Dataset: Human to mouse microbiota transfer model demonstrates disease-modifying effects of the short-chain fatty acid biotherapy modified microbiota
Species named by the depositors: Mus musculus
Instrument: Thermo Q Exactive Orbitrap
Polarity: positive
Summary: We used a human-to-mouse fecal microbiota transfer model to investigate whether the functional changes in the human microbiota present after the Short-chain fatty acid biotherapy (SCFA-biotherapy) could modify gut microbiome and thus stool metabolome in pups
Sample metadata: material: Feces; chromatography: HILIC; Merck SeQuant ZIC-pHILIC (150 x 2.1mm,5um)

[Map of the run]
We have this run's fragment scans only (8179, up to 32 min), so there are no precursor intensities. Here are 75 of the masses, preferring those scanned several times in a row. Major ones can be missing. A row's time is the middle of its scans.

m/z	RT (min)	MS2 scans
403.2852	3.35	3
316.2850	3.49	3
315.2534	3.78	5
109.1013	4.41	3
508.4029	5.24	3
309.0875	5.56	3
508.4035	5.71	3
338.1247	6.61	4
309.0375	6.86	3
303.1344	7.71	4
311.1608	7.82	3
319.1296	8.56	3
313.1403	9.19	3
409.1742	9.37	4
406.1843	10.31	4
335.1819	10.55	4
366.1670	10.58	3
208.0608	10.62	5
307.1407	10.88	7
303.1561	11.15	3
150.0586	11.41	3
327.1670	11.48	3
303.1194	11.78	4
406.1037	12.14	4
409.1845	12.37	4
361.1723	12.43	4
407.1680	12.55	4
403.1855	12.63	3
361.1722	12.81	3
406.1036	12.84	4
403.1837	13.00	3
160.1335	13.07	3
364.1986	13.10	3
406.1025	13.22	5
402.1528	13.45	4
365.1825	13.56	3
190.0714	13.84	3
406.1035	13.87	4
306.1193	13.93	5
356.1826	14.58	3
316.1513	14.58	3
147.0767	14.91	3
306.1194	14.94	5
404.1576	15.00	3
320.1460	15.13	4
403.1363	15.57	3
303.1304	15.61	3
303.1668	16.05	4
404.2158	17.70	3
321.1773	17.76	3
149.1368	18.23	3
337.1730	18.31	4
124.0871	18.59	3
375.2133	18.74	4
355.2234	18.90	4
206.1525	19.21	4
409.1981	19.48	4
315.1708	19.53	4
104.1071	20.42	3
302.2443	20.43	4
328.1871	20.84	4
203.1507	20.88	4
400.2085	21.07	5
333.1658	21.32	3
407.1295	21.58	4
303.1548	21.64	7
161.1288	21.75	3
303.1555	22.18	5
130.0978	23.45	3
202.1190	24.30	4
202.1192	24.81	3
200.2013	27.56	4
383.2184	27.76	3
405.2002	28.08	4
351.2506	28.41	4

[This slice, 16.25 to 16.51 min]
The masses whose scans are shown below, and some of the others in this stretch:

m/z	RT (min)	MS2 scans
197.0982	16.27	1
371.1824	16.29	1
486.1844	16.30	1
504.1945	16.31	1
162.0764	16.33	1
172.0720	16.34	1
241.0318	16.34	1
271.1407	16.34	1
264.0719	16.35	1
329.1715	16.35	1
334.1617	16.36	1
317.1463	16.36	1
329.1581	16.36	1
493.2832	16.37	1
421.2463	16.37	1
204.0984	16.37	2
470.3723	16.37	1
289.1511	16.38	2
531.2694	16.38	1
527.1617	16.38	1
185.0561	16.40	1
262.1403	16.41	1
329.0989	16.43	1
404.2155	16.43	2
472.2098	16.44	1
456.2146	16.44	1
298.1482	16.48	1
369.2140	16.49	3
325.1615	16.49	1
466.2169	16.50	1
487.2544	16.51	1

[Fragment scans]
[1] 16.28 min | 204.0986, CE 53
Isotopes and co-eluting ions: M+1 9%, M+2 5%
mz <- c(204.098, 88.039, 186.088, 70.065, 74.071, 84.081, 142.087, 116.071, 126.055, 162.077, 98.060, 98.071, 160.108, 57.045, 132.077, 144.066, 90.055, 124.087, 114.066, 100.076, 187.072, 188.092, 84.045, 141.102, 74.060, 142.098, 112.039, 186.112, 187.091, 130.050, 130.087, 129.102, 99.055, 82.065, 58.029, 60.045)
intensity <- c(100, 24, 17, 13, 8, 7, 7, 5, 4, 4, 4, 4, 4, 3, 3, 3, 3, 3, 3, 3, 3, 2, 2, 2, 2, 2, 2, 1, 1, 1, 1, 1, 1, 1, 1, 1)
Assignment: Likely formula C7H13N3O4 ([M+H]+, ion C7H14N3O4+). (p = 0.80).
Peak formulas, by exact mass: 57.045 C2H5N2+ | 58.029 C2H4NO+ | 60.045 C2H6NO+ | 70.065 C4H8N+ | 74.060 C3H8NO+ | 82.065 C5H8N+ | 84.045 C4H6NO+ | 84.081 C5H10N+ | 88.039 C3H6NO2+ | 90.055 C3H8NO2+ | 98.060 C5H8NO+ | 98.071 C4H8N3+ | 99.055 C4H7N2O+ | 100.076 C5H10NO+ | 112.039 C5H6NO2+ | 114.066 C4H8N3O+ | 116.071 C5H10NO2+ | 124.087 C6H10N3+ | 126.055 C6H8NO2+ | 129.102 C6H13N2O+ | 130.050 C5H8NO3+ | 130.087 C6H12NO2+ | 132.077 C4H10N3O2+ | 142.098 C6H12N3O+ | 144.066 C6H10NO3+ | 160.108 C6H14N3O2+ | 162.077 C6H12NO4+ | 186.088 C7H12N3O3+ | 187.072 C7H11N2O4+ | 204.098 C7H14N3O4+ precursor
Structure candidates for C7H13N3O4 [M+H]+, most likely first: 0.15 CN(C(=N)N)C(CCC(=O)O)C(=O)O (in silico) | 0.85 none of these

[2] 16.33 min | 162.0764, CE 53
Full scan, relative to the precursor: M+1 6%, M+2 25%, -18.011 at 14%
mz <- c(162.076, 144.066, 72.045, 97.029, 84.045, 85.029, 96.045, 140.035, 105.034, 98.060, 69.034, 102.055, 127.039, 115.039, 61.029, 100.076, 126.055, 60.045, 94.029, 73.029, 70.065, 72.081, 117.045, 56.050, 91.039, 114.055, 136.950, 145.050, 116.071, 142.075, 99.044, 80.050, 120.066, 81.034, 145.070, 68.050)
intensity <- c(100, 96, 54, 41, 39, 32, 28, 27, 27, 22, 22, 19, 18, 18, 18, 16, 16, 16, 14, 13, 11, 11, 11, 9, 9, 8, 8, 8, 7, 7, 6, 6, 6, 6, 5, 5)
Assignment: Ion formula C6H12NO4+; adduct and structure open. (p = 1.00).
Peak formulas, by exact mass: 56.050 C3H6N+ | 60.045 C2H6NO+ | 61.029 C2H5O2+ | 68.050 C4H6N+ | 69.034 C4H5O+ | 70.065 C4H8N+ | 72.045 C3H6NO+ | 72.081 C4H10N+ | 73.029 C3H5O2+ | 80.050 C5H6N+ | 81.034 C5H5O+ | 84.045 C4H6NO+ | 85.029 C4H5O2+ | 91.039 C3H7O3+ | 94.029 C5H4NO+ | 96.045 C5H6NO+ | 97.029 C5H5O2+ | 98.060 C5H8NO+ | 99.044 C5H7O2+ | 100.076 C5H10NO+ | 102.055 C4H8NO2+ | 114.055 C5H8NO2+ | 115.039 C5H7O3+ | 116.071 C5H10NO2+ | 120.066 C4H10NO3+ | 126.055 C6H8NO2+ | 127.039 C6H7O3+ | 144.066 C6H10NO3+ | 145.050 C6H9O4+ | 162.076 C6H12NO4+ precursor

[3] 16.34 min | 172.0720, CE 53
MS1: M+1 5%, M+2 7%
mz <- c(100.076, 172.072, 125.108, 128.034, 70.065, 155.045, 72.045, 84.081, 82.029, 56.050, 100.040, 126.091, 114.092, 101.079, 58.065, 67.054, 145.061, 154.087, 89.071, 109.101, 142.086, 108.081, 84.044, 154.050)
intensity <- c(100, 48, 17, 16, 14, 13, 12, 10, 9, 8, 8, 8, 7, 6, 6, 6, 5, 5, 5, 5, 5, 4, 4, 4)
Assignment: Likely formula C6H9N3O3 ([M+H]+, ion C6H10N3O3+). (p = 0.85).
Peak formulas, by exact mass: 56.050 C3H6N+ | 58.065 C3H8N+ | 67.054 C5H7+ | 70.065 C4H8N+ | 72.045 C3H6NO+ | 82.029 C4H4NO+ | 84.044 C4H6NO+ | 84.081 C5H10N+ | 89.071 C3H9N2O+ | 100.040 C4H6NO2+ | 100.076 C5H10NO+ | 128.034 C5H6NO3+ | 145.061 C5H9N2O3+ | 155.045 C6H7N2O3+ | 172.072 C6H10N3O3+ precursor
Structure candidates, most likely first: 0.17 6-diazo-5-oxo-L-norleucine, [N-]=[N+]=CC(=O)CCC(N)C(=O)O as [M+H]+ | 0.06 Acipimox, Cc1cnc(C(=O)O)c[n+]1[O-] as [M+NH4]+ | 0.77 none of these

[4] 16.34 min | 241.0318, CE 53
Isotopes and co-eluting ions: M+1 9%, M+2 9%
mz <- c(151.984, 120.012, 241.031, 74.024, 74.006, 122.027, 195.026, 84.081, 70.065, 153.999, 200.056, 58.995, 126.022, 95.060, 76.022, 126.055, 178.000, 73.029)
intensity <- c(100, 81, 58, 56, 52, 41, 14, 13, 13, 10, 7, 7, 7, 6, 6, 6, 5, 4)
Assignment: Putatively Cystine (C6H12N2O4S2, [M+H]+): NC(CSSCC(N)C(=O)O)C(=O)O. Compound class: Carboxylic acids and derivatives.
Peak formulas, by exact mass: 58.995 C2H3S+ | 73.029 C3H5O2+ | 74.006 C2H4NS+ | 74.024 C2H4NO2+ | 76.022 C2H6NS+ | 120.012 C3H6NO2S+ | 122.027 C3H8NO2S+ | 151.984 C3H6NO2S2+ | 153.999 C3H8NO2S2+ | 178.000 C5H8NO2S2+ | 195.026 C5H11N2O2S2+ | 241.031 C6H13N2O4S2+ precursor

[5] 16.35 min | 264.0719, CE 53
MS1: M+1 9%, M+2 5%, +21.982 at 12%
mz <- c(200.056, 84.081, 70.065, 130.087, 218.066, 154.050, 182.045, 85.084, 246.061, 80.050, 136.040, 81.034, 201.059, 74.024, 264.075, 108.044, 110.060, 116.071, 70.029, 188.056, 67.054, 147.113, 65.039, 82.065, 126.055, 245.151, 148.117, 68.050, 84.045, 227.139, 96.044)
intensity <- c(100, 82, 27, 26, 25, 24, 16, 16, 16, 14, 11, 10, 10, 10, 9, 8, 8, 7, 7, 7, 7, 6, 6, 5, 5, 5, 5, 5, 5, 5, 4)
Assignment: Likely formula C9H13NO8 ([M+H]+, ion C9H14NO8+). (p = 0.99). Class: Carboxylic acids and derivatives.
Peak formulas, by exact mass: 65.039 C5H5+ | 67.054 C5H7+ | 68.050 C4H6N+ | 70.029 C3H4NO+ | 70.065 C4H8N+ | 74.024 C2H4NO2+ | 80.050 C5H6N+ | 81.034 C5H5O+ | 82.065 C5H8N+ | 84.045 C4H6NO+ | 84.081 C5H10N+ | 96.044 C5H6NO+ | 108.044 C6H6NO+ | 110.060 C6H8NO+ | 116.071 C5H10NO2+ | 126.055 C6H8NO2+ | 130.087 C6H12NO2+ | 136.040 C7H6NO2+ | 154.050 C7H8NO3+ | 182.045 C8H8NO4+ | 188.056 C7H10NO5+ | 200.056 C8H10NO5+ | 218.066 C8H12NO6+ | 246.061 C9H12NO7+ | 264.075 C9H14NO8+ precursor
Structure candidates for C9H13NO8 [M+H]+, most likely first: 0.13 NC(CC(C(=O)O)C(CC(=O)O)C(=O)O)C(=O)O (in silico) | 0.04 2-[3-(dicarboxymethylamino)propyl]propanedioic acid, O=C(O)C(CCCNC(C(=O)O)C(=O)O)C(=O)O | 0.04 NC(CC(CC(=O)O)(CC(=O)O)C(=O)O)C(=O)O (in silico) | 0.79 none of these

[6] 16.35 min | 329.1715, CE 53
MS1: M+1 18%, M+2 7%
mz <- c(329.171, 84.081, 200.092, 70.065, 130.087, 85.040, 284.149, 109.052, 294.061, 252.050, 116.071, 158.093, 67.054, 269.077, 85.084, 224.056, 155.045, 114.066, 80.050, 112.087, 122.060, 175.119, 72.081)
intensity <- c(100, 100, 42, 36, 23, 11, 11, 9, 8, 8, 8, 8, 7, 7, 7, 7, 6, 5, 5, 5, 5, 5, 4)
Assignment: Mass differences fit CH3NO to 284.149. Ranked ion formulas (unconfirmed): C15H25N2O6+, score 0.61. The first would be C15H24N2O6 as [M+H]+. Under C15H25N2O6+: fragment formulas: 284.149 C14H22NO5+, 200.092 C9H14NO4+, 155.045 C6H7N2O3+, 130.087 C6H12NO2+, 122.060 C7H8NO+, 116.071 C5H10NO2+, 85.040 C3H5N2O+, 84.081 C5H10N+, 80.050 C5H6N+, 72.081 C4H10N+, 70.065 C4H8N+, 67.054 C5H7+.

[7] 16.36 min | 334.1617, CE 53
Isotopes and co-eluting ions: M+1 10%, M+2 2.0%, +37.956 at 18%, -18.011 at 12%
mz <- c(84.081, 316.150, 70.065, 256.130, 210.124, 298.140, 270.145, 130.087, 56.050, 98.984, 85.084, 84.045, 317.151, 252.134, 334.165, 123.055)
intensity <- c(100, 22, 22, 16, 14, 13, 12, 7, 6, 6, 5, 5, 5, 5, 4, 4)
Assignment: Likely formula C13H23N3O7 ([M+H]+, ion C13H24N3O7+). (p = 0.82).
Peak formulas, by exact mass: 56.050 C3H6N+ | 70.065 C4H8N+ | 84.045 C4H6NO+ | 84.081 C5H10N+ | 123.055 C6H7N2O+ | 130.087 C6H12NO2+ | 210.124 C10H16N3O2+ | 252.134 C12H18N3O3+ | 256.130 C11H18N3O4+ | 270.145 C12H20N3O4+ | 298.140 C13H20N3O5+ | 316.150 C13H22N3O6+ | 334.165 C13H24N3O7+ precursor

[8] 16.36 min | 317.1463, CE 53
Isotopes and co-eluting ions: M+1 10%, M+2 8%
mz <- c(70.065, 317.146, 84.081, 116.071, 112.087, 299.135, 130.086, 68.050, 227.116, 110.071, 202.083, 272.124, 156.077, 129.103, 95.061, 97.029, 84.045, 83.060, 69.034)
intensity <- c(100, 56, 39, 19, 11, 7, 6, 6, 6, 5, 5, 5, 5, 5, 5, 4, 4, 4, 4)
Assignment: Likely formula C12H20N4O6 ([M+H]+, ion C12H21N4O6+). (p = 0.85).
Peak formulas, by exact mass: 68.050 C4H6N+ | 69.034 C4H5O+ | 70.065 C4H8N+ | 83.060 C4H7N2+ | 84.045 C4H6NO+ | 84.081 C5H10N+ | 95.061 C5H7N2+ | 97.029 C5H5O2+ | 110.071 C5H8N3+ | 112.087 C5H10N3+ | 116.071 C5H10NO2+ | 129.103 C6H13N2O+ | 130.086 C6H12NO2+ | 156.077 C6H10N3O2+ | 202.083 C7H12N3O4+ | 272.124 C11H18N3O5+ | 299.135 C12H19N4O5+ | 317.146 C12H21N4O6+ precursor

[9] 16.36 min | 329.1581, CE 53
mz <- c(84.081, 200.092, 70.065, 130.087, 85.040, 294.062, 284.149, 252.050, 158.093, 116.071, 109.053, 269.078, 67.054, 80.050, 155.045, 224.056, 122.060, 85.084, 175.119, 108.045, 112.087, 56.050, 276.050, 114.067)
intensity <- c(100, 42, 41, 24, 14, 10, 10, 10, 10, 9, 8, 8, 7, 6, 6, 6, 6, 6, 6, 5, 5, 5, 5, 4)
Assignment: Low-mass fragments fit 158.093 C6H12N3O2+, 155.045 C6H7N2O3+, 130.087 C6H12NO2+, 122.060 C7H8NO+, 116.071 C5H10NO2+, 112.087 C5H10N3+, 108.045 C6H6NO+, 85.040 C3H5N2O+, 84.081 C5H10N+, 80.050 C5H6N+, 70.065 C4H8N+, 67.054 C5H7+, 56.050 C3H6N+. Commonly read as 84.081 (lysine or pipecolate immonium), 70.065 (proline immonium), though other structures fit. The spectrum may be mixed.

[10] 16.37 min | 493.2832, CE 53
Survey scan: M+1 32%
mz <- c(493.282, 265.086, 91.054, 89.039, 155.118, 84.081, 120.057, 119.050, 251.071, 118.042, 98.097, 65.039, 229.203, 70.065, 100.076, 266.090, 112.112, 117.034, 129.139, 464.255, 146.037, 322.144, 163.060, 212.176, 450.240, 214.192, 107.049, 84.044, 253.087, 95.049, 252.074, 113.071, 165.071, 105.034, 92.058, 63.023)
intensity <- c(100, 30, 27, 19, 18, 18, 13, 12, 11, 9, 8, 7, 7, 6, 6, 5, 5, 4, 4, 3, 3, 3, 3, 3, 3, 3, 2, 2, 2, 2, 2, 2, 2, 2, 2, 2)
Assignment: Likely formula C28H36N4O4 ([M+H]+, ion C28H37N4O4+). (p = 0.95).
Peak formulas, by exact mass: 63.023 C5H3+ | 65.039 C5H5+ | 70.065 C4H8N+ | 84.044 C4H6NO+ | 84.081 C5H10N+ | 89.039 C7H5+ | 91.054 C7H7+ | 95.049 C6H7O+ | 98.097 C6H12N+ | 100.076 C5H10NO+ | 105.034 C7H5O+ | 107.049 C7H7O+ | 112.112 C7H14N+ | 113.071 C5H9N2O+ | 117.034 C8H5O+ | 118.042 C8H6O+• | 119.050 C8H7O+ | 120.057 C8H8O+• | 129.139 C7H17N2+ | 146.037 C9H6O2+• | 155.118 C8H15N2O+ | 165.071 C13H9+ | 212.176 C11H22N3O+ | 214.192 C11H24N3O+ | 229.203 C11H25N4O+ | 251.071 C16H11O3+ | 253.087 C16H13O3+ | 265.086 C17H13O3+ | 322.144 C20H20NO3+ | 450.240 C26H32N3O4+ | 464.255 C27H34N3O4+ | 493.282 C28H37N4O4+ precursor
Structure candidates for C28H36N4O4 [M+H]+, most likely first: 0.10 O=C1C2c3cc(ccc3OC2c2ccc(O)cc2)C2CC(O)=NCCCN1CCCCNCCCN2 | 0.04 O=C1CC2NCCCNCCCCN(CCCN1)C(=O)C=Cc1ccc(O)c(c1)Oc1ccc2cc1 | 0.86 none of these

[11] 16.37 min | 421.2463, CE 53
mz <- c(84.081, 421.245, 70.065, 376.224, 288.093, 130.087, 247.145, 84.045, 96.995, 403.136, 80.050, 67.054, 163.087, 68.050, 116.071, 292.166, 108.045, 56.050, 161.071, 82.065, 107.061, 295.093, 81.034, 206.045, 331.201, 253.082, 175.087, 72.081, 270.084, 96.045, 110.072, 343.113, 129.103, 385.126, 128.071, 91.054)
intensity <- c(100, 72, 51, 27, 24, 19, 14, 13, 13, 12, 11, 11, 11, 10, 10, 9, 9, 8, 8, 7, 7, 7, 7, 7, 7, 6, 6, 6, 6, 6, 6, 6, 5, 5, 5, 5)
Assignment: Low-mass fragments fit 130.087 C6H12NO2+, 129.103 C6H13N2O+, 128.071 C6H10NO2+, 116.071 C5H10NO2+, 110.072 C5H8N3+, 108.045 C6H6NO+, 107.061 C6H7N2+, 96.045 C5H6NO+, 91.054 C7H7+, 84.081 C5H10N+, 84.045 C4H6NO+, 82.065 C5H8N+, 81.034 C5H5O+, 80.050 C5H6N+, 72.081 C4H10N+, 70.065 C4H8N+, 68.050 C4H6N+, 67.054 C5H7+, 56.050 C3H6N+. Commonly read as 84.081 (lysine or pipecolate immonium), 70.065 (proline immonium), though other structures fit. The spectrum may be mixed.

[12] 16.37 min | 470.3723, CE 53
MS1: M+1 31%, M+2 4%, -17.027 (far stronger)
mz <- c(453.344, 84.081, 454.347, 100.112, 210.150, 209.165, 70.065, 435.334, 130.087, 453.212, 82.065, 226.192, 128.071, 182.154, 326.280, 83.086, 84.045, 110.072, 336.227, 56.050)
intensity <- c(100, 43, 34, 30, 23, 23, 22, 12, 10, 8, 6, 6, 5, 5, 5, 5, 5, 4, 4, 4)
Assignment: Low-mass fragments fit 130.087 C6H12NO2+, 128.071 C6H10NO2+, 100.112 C6H14N+, 84.081 C5H10N+, 82.065 C5H8N+, 70.065 C4H8N+. Commonly read as 84.081 (lysine or pipecolate immonium), 70.065 (proline immonium), though other structures fit.

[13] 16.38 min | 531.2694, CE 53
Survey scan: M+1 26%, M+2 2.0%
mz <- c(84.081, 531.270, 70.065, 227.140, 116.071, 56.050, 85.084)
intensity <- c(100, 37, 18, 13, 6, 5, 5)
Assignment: Low-mass fragments fit 116.071 C5H10NO2+, 84.081 C5H10N+, 70.065 C4H8N+. Commonly read as 84.081 (lysine or pipecolate immonium), 70.065 (proline immonium), though other structures fit.

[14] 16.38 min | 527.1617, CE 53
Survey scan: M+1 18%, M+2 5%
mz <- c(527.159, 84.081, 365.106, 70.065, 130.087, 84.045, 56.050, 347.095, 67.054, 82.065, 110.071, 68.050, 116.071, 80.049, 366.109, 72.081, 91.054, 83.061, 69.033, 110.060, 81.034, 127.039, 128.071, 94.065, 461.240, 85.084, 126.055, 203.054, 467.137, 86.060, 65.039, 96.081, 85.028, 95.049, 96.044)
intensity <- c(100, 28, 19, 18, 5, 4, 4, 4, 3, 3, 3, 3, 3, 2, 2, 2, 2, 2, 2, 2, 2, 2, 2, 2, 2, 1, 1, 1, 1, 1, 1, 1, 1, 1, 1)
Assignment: Low-mass fragments fit 130.087 C6H12NO2+, 128.071 C6H10NO2+, 127.039 C6H7O3+, 116.071 C5H10NO2+, 110.071 C5H8N3+, 110.060 C6H8NO+, 94.065 C6H8N+, 91.054 C7H7+, 84.081 C5H10N+, 84.045 C4H6NO+, 83.061 C4H7N2+, 82.065 C5H8N+, 81.034 C5H5O+, 80.049 C5H6N+, 72.081 C4H10N+, 70.065 C4H8N+, 69.033 C4H5O+, 68.050 C4H6N+, 67.054 C5H7+, 56.050 C3H6N+. Commonly read as 84.081 (lysine or pipecolate immonium), 70.065 (proline immonium), though other structures fit. Ranked ion formulas (unconfirmed): C33H23N2O5+, score 0.21.

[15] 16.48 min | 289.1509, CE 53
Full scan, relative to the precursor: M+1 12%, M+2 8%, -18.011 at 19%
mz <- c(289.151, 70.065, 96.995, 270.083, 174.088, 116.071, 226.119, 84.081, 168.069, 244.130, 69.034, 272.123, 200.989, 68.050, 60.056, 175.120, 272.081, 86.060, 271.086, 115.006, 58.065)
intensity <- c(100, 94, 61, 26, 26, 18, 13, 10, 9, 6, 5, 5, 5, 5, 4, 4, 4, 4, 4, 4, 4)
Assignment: [M+H]+ of C11H20N4O5; a weak lead is NC(CCCN=C1NC(=O)C(CC(O)CO)N1)C(=O)O or something close to it. (p = 0.50).
Peak formulas, by exact mass: 58.065 C3H8N+ | 68.050 C4H6N+ | 69.034 C4H5O+ | 70.065 C4H8N+ | 84.081 C5H10N+ | 86.060 C4H8NO+ | 116.071 C5H10NO2+ | 174.088 C6H12N3O3+ | 175.120 C6H15N4O2+ | 226.119 C10H16N3O3+ | 244.130 C10H18N3O4+ | 289.151 C11H21N4O5+ precursor
Structure candidates for C11H20N4O5 [M+H]+, most likely first: 0.30 NC(CCCN=C1NC(=O)C(CC(O)CO)N1)C(=O)O | 0.05 CC1(C(O)CO)NC(=NCCCC(N)C(=O)O)NC1=O | 0.65 none of these

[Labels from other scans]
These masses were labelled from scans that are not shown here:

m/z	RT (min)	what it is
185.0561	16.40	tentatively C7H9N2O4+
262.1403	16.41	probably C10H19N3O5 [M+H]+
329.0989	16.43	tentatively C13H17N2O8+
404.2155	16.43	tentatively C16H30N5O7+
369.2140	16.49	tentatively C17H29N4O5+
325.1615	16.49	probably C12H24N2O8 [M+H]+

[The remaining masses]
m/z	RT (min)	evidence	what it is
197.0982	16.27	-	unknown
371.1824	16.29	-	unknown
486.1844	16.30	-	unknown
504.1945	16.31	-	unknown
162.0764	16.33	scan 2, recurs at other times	C6H12NO4+ (perhaps background, or a peak's tail)
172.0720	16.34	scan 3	probably C6H9N3O3 [M+H]+
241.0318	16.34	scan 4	putatively Cystine, C6H12N2O4S2 [M+H]+
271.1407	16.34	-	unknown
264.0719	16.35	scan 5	probably C9H13NO8 [M+H]+
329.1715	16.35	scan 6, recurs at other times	unknown (perhaps background, or a peak's tail)
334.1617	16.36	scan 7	probably C13H23N3O7 [M+H]+
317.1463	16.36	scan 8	probably C12H20N4O6 [M+H]+
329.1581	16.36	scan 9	unknown
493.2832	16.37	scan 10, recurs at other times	probably C28H36N4O4 [M+H]+ (perhaps background, or a peak's tail)
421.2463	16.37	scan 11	unknown
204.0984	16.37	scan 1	probably C7H13N3O4 [M+H]+
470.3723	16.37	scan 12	unknown
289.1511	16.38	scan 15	tentatively NC(CCCN=C1NC(=O)C(CC(O)CO)N1)C(=O)O or an isomer, C11H20N4O5 [M+H]+
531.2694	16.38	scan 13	unknown
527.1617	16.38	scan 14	unknown
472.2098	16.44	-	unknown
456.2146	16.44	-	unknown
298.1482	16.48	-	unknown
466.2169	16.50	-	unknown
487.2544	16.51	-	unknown